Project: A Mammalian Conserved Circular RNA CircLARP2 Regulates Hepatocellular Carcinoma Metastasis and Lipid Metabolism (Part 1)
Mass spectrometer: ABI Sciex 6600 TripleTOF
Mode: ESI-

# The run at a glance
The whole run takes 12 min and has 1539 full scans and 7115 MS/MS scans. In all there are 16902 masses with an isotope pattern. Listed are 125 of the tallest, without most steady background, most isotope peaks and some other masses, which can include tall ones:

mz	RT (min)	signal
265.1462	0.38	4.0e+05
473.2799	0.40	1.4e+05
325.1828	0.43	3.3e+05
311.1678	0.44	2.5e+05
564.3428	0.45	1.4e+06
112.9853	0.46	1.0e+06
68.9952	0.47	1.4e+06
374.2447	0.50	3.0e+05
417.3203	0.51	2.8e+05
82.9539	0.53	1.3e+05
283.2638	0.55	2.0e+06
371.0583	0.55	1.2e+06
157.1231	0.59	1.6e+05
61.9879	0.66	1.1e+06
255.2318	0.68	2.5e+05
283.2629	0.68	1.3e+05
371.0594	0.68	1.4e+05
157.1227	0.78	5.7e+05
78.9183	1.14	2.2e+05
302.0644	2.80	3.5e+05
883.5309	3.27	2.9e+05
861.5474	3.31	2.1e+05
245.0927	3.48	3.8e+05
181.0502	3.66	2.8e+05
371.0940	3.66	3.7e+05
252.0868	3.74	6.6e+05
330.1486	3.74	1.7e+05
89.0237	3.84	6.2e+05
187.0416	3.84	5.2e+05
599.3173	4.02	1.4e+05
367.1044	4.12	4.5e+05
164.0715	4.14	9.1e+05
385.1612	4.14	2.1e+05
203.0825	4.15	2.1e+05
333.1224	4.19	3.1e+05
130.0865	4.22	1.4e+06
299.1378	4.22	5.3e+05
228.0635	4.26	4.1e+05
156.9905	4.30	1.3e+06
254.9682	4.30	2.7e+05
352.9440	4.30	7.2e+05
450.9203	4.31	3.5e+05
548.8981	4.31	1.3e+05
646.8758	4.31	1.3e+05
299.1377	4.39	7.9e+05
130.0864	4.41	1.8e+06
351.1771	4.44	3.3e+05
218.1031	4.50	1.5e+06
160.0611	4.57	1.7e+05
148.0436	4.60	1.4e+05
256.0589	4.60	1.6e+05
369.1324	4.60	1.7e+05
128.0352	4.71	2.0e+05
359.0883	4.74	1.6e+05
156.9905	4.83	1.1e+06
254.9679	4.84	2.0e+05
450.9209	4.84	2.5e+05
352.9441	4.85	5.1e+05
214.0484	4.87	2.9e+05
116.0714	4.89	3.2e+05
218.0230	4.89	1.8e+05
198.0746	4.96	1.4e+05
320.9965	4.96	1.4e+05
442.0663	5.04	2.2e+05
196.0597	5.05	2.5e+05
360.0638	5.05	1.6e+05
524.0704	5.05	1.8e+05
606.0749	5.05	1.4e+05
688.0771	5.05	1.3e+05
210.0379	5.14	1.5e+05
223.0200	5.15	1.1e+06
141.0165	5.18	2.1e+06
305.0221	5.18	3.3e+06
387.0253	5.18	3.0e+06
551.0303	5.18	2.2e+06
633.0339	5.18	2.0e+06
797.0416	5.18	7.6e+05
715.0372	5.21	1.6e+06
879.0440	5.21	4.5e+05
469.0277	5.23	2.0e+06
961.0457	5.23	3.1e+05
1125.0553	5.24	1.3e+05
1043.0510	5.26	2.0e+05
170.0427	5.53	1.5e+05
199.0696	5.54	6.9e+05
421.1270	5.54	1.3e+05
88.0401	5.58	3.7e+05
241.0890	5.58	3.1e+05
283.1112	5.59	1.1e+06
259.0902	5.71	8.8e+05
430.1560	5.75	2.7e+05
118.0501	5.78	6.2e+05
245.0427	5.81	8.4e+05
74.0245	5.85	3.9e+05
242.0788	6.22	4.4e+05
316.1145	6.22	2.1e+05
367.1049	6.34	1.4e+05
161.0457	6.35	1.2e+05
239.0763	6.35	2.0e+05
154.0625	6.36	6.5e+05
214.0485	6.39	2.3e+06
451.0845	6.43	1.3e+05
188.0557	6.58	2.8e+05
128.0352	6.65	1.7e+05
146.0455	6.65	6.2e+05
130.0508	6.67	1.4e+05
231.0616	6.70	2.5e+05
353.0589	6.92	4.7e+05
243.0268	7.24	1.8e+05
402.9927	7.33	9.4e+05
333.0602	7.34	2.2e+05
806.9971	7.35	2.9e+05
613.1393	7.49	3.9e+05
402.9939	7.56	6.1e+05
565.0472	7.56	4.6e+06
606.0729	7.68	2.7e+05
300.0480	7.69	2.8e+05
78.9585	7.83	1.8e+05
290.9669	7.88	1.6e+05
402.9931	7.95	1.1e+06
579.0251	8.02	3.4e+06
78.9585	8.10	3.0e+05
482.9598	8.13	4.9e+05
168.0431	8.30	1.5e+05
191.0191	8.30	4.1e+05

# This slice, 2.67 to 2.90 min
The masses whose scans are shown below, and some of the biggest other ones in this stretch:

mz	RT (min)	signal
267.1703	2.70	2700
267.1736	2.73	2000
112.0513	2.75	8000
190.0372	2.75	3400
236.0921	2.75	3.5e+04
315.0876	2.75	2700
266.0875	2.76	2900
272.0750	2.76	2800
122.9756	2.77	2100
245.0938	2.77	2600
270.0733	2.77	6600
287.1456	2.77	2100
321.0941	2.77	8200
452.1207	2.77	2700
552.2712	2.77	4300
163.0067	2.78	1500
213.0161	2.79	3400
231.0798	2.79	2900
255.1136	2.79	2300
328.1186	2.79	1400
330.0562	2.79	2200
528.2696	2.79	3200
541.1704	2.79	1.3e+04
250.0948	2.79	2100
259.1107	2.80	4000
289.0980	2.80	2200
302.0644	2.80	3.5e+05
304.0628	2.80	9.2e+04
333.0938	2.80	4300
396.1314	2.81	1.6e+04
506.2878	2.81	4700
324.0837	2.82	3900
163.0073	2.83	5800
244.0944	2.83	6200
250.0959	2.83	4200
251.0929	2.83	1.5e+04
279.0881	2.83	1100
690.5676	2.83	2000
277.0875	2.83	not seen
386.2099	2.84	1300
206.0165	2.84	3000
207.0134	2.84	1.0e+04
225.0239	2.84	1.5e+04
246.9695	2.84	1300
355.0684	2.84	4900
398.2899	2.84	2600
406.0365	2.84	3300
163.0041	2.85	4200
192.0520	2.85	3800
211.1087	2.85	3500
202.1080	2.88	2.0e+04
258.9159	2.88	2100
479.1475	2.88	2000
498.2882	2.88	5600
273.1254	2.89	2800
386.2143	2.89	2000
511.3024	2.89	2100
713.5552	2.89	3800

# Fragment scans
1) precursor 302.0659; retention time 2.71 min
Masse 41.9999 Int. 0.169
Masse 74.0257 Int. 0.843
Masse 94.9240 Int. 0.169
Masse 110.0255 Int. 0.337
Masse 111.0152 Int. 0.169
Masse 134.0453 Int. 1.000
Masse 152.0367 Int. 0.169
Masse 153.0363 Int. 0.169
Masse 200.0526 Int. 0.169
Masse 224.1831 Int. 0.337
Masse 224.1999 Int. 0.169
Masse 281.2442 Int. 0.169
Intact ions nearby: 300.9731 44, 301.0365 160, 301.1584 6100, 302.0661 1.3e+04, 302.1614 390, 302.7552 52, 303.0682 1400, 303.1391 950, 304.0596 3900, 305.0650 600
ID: Assigned ions: 134.0453 C4H8NO4-, 74.0257 C2H4NO2-. Tentatively Adenosine, Nc1ncnc2c1ncn2C1OC(CO)C(O)C1O or a related isomer (C10H13N5O4, [M+Cl]-). (p = 0.60).
Structure candidates for C10H13N5O4 [M+Cl]-, most likely first: Adenosine, Nc1ncnc2c1ncn2C1OC(CO)C(O)C1O 47% | Nc1nncc2c1ncn2C1OC(CO)C(O)C1O 4% | none of these 49%

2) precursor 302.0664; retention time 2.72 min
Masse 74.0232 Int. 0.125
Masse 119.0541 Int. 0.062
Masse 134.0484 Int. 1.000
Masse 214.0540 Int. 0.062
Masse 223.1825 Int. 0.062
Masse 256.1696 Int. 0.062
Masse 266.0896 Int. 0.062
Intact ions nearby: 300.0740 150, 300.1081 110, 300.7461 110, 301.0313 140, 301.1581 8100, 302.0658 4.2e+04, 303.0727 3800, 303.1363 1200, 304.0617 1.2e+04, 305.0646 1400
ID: Likely Adenosine, Nc1ncnc2c1ncn2C1OC(CO)C(O)C1O (C10H13N5O4, [M+Cl]-). (p = 0.80).
Structure candidates for C10H13N5O4 [M+Cl]-, most likely first: Adenosine, Nc1ncnc2c1ncn2C1OC(CO)C(O)C1O 80% | none of these 20%

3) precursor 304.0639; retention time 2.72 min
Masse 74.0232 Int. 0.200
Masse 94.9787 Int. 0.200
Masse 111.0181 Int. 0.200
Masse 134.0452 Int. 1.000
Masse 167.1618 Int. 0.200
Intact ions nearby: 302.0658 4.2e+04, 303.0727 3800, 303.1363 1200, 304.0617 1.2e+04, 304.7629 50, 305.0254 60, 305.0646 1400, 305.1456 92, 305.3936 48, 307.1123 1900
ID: [M+Cl]- of C10H13N5O4; best candidate, uncertain: Adenosine, Nc1ncnc2c1ncn2C1OC(CO)C(O)C1O. The selected precursor is its M+2 isotope peak. (p = 0.55)

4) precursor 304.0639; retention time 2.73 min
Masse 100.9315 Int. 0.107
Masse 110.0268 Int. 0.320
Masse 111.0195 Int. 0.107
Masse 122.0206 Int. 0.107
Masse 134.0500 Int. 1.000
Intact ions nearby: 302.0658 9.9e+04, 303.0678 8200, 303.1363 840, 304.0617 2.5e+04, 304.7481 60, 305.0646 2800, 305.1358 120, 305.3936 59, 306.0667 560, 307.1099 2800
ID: [M+Cl]- of C10H13N5O4; best candidate, uncertain: Adenosine, Nc1ncnc2c1ncn2C1OC(CO)C(O)C1O. The selected precursor is its M+2 isotope peak. (p = 0.64)

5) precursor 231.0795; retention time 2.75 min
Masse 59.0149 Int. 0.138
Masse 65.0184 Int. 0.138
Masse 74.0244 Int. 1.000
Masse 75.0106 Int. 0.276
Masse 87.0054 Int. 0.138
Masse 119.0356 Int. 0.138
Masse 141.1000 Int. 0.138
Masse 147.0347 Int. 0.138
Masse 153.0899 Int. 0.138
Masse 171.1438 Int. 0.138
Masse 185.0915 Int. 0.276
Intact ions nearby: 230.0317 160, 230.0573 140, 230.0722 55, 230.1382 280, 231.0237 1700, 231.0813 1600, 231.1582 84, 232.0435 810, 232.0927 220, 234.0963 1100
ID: C9H15N2O3S-; most likely C9H16N2O3S as [M-H]-. No structure assigned. (p = 0.86) Likely class: Carboxylic acids and derivatives. A better scan would help confirm this. The spectrum may be mixed.
Structure candidates for C9H16N2O3S [M-H]-, most likely first: CCCC1NC(C(=O)NCC(=O)O)CS1 (in silico) 7% | CC(C)C1NC(C(=O)NCC(=O)O)CS1 (in silico) 4% | CC1NC(C(=O)NCC(=O)O)C(C)(C)S1 (in silico) 3% | none of these 86%

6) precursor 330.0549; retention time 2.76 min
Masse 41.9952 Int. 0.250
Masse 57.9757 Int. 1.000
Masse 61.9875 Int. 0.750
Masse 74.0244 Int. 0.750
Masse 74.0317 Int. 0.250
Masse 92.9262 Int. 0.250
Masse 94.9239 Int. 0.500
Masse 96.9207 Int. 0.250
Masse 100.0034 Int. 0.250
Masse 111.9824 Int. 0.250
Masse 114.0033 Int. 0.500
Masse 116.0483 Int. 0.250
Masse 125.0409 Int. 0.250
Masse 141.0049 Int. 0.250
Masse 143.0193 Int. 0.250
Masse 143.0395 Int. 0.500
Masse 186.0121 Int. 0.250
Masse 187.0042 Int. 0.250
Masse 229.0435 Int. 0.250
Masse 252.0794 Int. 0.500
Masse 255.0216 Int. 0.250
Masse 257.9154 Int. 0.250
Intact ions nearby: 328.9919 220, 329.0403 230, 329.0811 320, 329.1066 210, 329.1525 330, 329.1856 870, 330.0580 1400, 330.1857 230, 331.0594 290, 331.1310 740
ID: Losses from the precursor: C2H5NO2 to 255.0216. Fragments with one fitting formula: 100.0034 C3H2NO3-, 74.0244 C2H4NO2-. Possible markers: 74.0244 (glycinate). No formula scored well. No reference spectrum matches.

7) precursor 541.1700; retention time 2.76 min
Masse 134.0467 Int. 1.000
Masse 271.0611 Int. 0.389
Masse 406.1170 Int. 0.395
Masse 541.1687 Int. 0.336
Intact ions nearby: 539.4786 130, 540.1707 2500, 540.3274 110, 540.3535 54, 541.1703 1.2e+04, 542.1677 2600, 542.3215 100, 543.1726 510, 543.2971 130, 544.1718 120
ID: Tentative formulas, best first: C23H29N2O13-, score 0.13. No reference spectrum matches.

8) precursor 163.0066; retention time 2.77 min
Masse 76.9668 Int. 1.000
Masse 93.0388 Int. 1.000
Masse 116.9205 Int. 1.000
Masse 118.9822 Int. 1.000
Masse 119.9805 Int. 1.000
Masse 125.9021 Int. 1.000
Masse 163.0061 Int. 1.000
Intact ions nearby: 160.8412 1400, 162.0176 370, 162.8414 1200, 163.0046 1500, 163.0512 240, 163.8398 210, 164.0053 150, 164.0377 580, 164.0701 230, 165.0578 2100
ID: Likely inorganic or metal-containing ion. (p = 0.65)

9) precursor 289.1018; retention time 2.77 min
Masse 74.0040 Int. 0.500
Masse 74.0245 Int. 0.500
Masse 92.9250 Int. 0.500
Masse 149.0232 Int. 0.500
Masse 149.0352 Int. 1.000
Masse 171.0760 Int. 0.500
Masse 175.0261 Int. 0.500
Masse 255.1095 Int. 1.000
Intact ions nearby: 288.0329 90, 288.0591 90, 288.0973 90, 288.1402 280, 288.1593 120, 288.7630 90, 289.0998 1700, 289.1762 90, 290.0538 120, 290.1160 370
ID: Composition C15H17N2O2S-; not identified further. A better scan would help confirm this. Much of the strong signal is not assigned to this ion.

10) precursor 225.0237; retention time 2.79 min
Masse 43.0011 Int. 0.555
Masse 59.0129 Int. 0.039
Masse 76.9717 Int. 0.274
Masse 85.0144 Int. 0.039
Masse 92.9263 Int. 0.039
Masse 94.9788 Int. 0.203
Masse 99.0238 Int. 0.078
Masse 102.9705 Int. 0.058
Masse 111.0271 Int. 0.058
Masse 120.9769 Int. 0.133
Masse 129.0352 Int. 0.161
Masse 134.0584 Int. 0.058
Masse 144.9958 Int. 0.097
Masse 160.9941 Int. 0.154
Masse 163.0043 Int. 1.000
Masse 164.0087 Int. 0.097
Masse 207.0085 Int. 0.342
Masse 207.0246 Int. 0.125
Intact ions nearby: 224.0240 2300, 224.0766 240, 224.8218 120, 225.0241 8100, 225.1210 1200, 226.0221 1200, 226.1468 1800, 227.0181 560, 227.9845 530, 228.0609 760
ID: Ion formula probably C5H6N4NaO5-. Another ion of the same compound would help confirm this. Much of the strong signal is not assigned to this ion.

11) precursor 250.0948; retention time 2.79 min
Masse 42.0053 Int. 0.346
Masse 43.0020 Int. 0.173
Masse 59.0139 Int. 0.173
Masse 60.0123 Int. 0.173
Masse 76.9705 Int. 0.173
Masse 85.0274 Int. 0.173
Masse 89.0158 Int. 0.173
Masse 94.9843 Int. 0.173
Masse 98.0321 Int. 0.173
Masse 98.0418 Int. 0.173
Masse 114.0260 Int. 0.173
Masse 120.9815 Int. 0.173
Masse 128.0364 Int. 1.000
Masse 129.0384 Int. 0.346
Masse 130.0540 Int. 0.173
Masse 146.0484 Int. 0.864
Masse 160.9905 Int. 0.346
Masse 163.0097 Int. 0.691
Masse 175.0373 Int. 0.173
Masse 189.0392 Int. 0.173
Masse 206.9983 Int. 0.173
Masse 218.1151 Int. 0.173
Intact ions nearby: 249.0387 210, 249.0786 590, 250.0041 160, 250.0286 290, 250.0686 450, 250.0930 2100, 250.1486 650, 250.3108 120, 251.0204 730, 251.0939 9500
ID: Tentatively cordycepin, Nc1ncnc2c1ncn2C1OC(CO)CC1O or a related isomer (C10H13N5O3, [M-H]-).

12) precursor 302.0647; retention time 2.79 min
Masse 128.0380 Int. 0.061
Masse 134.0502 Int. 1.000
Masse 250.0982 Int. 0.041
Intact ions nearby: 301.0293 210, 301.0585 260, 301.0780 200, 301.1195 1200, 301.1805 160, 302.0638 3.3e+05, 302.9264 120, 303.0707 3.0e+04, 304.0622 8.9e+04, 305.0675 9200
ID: [M+Cl]- of C10H13N5O4; best candidate, uncertain: Adenosine, Nc1ncnc2c1ncn2C1OC(CO)C(O)C1O. (p = 0.66).
Structure candidates for C10H13N5O4 [M+Cl]-, most likely first: Adenosine, Nc1ncnc2c1ncn2C1OC(CO)C(O)C1O 66% | none of these 34%

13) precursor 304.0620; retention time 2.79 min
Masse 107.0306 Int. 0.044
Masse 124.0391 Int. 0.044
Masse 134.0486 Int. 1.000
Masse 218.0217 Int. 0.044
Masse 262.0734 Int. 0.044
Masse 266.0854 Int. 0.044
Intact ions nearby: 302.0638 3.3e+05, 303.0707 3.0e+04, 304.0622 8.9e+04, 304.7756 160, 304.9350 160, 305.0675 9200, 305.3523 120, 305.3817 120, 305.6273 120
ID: Tentatively Adenosine, Nc1ncnc2c1ncn2C1OC(CO)C(O)C1O or a related isomer (C10H13N5O4, [M+Cl]-). The selected precursor is its M+2 isotope peak. (p = 0.63)

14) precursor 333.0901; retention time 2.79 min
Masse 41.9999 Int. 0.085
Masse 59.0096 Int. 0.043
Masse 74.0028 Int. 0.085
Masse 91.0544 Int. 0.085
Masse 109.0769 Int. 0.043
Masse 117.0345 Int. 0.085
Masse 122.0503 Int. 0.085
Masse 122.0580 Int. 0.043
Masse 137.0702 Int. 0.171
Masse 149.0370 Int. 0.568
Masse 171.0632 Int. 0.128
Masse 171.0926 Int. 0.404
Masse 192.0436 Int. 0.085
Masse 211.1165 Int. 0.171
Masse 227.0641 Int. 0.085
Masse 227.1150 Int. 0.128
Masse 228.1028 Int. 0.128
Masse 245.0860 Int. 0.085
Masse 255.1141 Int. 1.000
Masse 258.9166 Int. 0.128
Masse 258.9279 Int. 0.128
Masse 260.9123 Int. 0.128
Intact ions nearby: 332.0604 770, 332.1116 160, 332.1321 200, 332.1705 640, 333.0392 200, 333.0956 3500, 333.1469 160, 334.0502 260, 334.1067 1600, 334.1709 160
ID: C16H17N2O4S-; most likely C16H18N2O4S as [M-H]-. No structure assigned. A better scan would help confirm this. (p = 0.92).
Structure candidates for C16H18N2O4S [M-H]-, most likely first: benzylpenicillenic acid, CC(C)(S)C(NC=C1N=C(Cc2ccccc2)OC1=O)C(=O)O 32% | Penicillin G, CC1(C)SC2C(NC(=O)Cc3ccccc3)C(=O)N2C1C(=O)O 17% | benzylpenillic acid, CC1(C)SC2C(C(=O)O)N=C(Cc3ccccc3)N2C1C(=O)O 6% | CC1(C)SC(C2N=C(Cc3ccccc3)OC2=O)NC1C(=O)O 4% | none of these 41%

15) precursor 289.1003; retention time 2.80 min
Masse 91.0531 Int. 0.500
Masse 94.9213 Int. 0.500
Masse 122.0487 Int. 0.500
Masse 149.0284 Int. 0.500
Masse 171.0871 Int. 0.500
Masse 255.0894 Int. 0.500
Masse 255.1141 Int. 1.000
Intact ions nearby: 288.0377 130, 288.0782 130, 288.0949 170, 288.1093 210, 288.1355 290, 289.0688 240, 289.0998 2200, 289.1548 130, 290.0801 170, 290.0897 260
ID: Losses from the precursor: H2S to 255.1141. Ion formula probably C15H17N2O2S-. Another ion of the same compound would help confirm this. (p = 0.63)

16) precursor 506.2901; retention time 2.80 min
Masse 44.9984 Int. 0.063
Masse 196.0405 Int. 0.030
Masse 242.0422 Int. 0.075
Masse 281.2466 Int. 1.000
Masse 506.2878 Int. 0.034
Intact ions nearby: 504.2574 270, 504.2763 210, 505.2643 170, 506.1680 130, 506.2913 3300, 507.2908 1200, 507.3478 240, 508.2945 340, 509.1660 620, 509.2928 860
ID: Fragments: 281.2466 C18H33O2-, 242.0422 C6H13NO7P-, 44.9984 CHO2-. C24H45NO8P-; most likely C24H46NO8P as [M-H]-. No structure assigned. (p = 0.98). Likely class: Glycerophospholipids.
Structure candidates for C24H46NO8P [M-H]-, most likely first: CCCCCCCCC=CCCCCCCCC(=O)OCC(COP(=O)(O)OCCN)OC=O (in silico) 15% | CCCCCCCCC=CCCCCCCCC(=O)OC(COC=O)COP(=O)(O)OCCN (in silico) 8% | none of these 77%

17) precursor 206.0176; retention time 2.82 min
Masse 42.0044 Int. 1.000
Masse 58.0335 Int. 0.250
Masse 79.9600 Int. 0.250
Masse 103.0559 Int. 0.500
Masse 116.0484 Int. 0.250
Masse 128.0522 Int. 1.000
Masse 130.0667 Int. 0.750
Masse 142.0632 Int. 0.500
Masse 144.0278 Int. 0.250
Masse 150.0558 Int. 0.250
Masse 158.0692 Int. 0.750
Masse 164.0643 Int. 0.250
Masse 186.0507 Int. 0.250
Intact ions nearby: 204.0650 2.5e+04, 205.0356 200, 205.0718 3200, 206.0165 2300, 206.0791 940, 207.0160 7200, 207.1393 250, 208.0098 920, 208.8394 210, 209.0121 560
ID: No formula scored well. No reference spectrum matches.

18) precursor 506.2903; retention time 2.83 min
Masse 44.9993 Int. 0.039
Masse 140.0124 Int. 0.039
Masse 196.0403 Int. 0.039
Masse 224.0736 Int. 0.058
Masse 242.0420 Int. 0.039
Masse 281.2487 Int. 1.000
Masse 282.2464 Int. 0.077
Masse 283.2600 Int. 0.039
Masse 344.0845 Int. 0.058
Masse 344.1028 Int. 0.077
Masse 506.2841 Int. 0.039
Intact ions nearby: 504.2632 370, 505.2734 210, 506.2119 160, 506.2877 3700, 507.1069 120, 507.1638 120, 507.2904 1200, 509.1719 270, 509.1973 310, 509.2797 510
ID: Fragment formulas: 281.2487 C18H33O2-, 224.0736 C14H10NO2-. C24H45NO8P-; most likely C24H46NO8P as [M-H]-. No structure assigned. (p = 0.96). Likely class: Glycerophospholipids.
Structure candidates for C24H46NO8P [M-H]-, most likely first: CCCCCCCCC=CCCCCCCCC(=O)OCC(COP(=O)(O)OCCN)OC=O (in silico) 15% | CCCCCCCCC=CCCCCCCCC(=O)OC(COC=O)COP(=O)(O)OCCN (in silico) 8% | none of these 77%

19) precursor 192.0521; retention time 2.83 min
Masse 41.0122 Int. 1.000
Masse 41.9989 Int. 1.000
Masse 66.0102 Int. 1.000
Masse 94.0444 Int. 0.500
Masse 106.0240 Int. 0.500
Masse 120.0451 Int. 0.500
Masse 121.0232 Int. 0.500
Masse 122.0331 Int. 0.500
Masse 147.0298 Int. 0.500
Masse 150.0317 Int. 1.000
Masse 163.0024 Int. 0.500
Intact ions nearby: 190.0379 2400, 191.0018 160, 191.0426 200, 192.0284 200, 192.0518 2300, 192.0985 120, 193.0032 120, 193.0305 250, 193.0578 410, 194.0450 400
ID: Losses from the precursor: CH3NO to 147.0298. C7H6N5O2-; most likely C7H7N5O2 as [M-H]-. No structure assigned.

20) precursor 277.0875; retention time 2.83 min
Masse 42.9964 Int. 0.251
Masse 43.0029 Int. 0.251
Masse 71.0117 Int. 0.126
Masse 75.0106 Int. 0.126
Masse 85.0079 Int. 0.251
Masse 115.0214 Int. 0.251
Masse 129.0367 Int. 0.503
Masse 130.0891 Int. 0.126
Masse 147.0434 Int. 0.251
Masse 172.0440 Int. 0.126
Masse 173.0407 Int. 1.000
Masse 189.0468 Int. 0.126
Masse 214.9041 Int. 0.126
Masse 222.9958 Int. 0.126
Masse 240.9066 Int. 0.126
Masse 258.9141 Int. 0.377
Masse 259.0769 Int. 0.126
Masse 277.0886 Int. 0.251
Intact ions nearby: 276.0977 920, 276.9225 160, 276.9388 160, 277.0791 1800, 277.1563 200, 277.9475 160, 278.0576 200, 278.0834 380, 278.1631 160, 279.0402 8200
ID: Losses from the precursor: H2O to 259.0769. Ion formula probably C10H17N2O5S-. Another ion of the same compound would help confirm this.

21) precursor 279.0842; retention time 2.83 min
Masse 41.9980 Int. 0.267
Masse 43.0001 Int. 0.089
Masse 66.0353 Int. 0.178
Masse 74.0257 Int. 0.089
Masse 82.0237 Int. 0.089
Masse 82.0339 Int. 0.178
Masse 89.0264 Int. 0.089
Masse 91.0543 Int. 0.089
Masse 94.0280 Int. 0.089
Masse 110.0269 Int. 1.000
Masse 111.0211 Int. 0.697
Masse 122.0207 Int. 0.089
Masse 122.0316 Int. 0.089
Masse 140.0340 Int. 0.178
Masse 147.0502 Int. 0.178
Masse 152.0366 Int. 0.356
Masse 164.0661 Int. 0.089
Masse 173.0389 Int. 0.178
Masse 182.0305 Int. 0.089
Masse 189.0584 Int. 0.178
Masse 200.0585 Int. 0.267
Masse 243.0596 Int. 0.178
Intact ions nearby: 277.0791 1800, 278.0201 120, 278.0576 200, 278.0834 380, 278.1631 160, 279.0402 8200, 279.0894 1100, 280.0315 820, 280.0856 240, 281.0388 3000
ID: Fragments with one fitting formula: 74.0257 C2H4NO2-, 66.0353 C4H4N-. Tentative formulas, best first: C10H19N2O3S2-, score 0.26. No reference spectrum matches.

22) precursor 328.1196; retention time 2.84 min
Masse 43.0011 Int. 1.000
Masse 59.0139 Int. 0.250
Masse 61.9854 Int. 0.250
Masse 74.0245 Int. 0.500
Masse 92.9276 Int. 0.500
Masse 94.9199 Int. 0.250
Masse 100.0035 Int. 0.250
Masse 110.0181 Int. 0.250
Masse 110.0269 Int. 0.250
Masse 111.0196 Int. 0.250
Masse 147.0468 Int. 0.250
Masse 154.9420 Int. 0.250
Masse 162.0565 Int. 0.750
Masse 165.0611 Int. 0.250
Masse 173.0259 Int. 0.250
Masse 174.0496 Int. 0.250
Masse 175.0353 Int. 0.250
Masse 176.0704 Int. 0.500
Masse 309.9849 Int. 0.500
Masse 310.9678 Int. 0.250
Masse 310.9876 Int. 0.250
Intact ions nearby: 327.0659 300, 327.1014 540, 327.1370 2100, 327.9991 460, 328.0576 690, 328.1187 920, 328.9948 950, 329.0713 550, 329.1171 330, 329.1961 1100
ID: Fragments with one fitting formula: 100.0035 C3H2NO3-, 74.0245 C2H4NO2-, 59.0139 C2H3O2-. Possible markers: 74.0245 (glycinate). No formula scored well. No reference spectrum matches. The spectrum may be mixed.

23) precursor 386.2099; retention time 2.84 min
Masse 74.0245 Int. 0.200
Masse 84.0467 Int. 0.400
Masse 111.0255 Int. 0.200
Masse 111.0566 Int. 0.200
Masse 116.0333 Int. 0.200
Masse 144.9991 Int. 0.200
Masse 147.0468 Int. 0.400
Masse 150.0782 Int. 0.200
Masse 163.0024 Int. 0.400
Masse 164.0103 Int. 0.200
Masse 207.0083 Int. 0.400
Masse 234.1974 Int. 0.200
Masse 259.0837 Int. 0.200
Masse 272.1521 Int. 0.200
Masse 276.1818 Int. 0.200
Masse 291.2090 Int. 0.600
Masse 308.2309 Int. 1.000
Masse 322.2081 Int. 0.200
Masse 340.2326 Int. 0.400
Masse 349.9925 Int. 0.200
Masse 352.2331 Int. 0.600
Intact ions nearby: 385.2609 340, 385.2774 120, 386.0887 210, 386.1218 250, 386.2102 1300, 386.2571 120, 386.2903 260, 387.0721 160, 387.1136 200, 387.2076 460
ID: Ion formula probably C18H32N3O4S-. A better scan would help confirm this.

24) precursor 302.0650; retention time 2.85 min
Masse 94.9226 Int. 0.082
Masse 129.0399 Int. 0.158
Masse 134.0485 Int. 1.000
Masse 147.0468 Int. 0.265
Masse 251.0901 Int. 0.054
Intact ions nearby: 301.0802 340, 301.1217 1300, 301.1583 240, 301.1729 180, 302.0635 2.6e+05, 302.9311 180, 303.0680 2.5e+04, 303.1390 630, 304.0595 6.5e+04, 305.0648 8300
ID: Tentatively Adenosine, Nc1ncnc2c1ncn2C1OC(CO)C(O)C1O or a related isomer (C10H13N5O4, [M+Cl]-). Another ion of the same compound would help confirm this. (p = 0.59)

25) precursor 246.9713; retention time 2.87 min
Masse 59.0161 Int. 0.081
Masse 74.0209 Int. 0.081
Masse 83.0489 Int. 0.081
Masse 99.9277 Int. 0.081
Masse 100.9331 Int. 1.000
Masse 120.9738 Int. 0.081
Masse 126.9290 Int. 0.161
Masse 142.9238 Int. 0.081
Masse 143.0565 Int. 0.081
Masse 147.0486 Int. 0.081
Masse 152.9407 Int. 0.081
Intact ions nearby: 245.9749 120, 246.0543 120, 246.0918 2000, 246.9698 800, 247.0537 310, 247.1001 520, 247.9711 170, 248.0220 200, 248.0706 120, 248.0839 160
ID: Likely inorganic or metal-containing ion. (p = 0.65) The spectrum may be mixed.

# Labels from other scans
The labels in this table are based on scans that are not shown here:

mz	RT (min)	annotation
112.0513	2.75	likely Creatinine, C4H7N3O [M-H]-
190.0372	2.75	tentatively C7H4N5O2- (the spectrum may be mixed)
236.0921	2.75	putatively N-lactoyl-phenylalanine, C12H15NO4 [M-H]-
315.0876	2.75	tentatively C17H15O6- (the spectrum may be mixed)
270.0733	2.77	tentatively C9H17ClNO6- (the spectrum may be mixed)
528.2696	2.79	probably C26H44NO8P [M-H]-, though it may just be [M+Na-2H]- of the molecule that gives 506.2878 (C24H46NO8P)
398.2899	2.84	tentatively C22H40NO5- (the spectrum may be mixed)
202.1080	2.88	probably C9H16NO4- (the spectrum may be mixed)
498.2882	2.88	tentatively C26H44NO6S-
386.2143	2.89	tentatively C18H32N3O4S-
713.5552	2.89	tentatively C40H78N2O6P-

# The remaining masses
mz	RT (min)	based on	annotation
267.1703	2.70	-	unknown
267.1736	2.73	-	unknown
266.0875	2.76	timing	probably [M-H]- of the molecule that gives 302.0644 (likely Adenosine)
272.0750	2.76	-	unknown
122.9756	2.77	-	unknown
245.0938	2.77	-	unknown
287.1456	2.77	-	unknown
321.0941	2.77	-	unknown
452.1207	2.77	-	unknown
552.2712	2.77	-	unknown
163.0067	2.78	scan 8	probably an inorganic or metal-containing ion
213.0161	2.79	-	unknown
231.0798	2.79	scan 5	probably C9H16N2O3S [M-H]- (the spectrum may be mixed)
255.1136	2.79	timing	probably an in-source fragment of the molecule that gives 333.0938 (C16H18N2O4S)
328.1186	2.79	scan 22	unknown
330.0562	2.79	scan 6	unknown
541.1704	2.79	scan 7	unknown
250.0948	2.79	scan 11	tentatively cordycepin or an isomer, C10H13N5O3 [M-H]-
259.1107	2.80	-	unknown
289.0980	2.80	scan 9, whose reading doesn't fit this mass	unknown
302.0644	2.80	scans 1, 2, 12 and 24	likely Adenosine, C10H13N5O4 [M+Cl]-
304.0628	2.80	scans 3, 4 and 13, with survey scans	probably an isotope peak of 302.0644
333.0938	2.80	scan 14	probably C16H18N2O4S [M-H]-
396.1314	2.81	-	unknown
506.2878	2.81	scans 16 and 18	probably C24H46NO8P [M-H]-
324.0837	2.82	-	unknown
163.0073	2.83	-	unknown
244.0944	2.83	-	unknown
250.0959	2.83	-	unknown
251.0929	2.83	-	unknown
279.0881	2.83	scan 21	unknown
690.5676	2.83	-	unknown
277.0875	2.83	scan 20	tentatively C10H17N2O5S- (not in the survey scan, so doubtful)
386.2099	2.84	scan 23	tentatively C18H32N3O4S-
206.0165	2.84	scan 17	unknown
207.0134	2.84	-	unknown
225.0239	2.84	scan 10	tentatively C5H6N4NaO5- (the spectrum may be mixed)
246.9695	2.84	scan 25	probably an inorganic or metal-containing ion
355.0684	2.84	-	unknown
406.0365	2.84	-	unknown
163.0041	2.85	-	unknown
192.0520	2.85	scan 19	probably C7H7N5O2 [M-H]-
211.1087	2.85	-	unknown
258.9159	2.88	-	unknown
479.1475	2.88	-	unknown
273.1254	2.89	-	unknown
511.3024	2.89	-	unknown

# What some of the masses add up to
- At 2.80 min, 2 masses probably come from one molecule, likely Adenosine (C10H13N5O4): 302.0644 [M+Cl]- and 266.0875 [M-H]-.
- At 2.80 min, 2 masses probably come from one molecule, C16H18N2O4S: 333.0938 [M-H]- and 255.1136 fragment.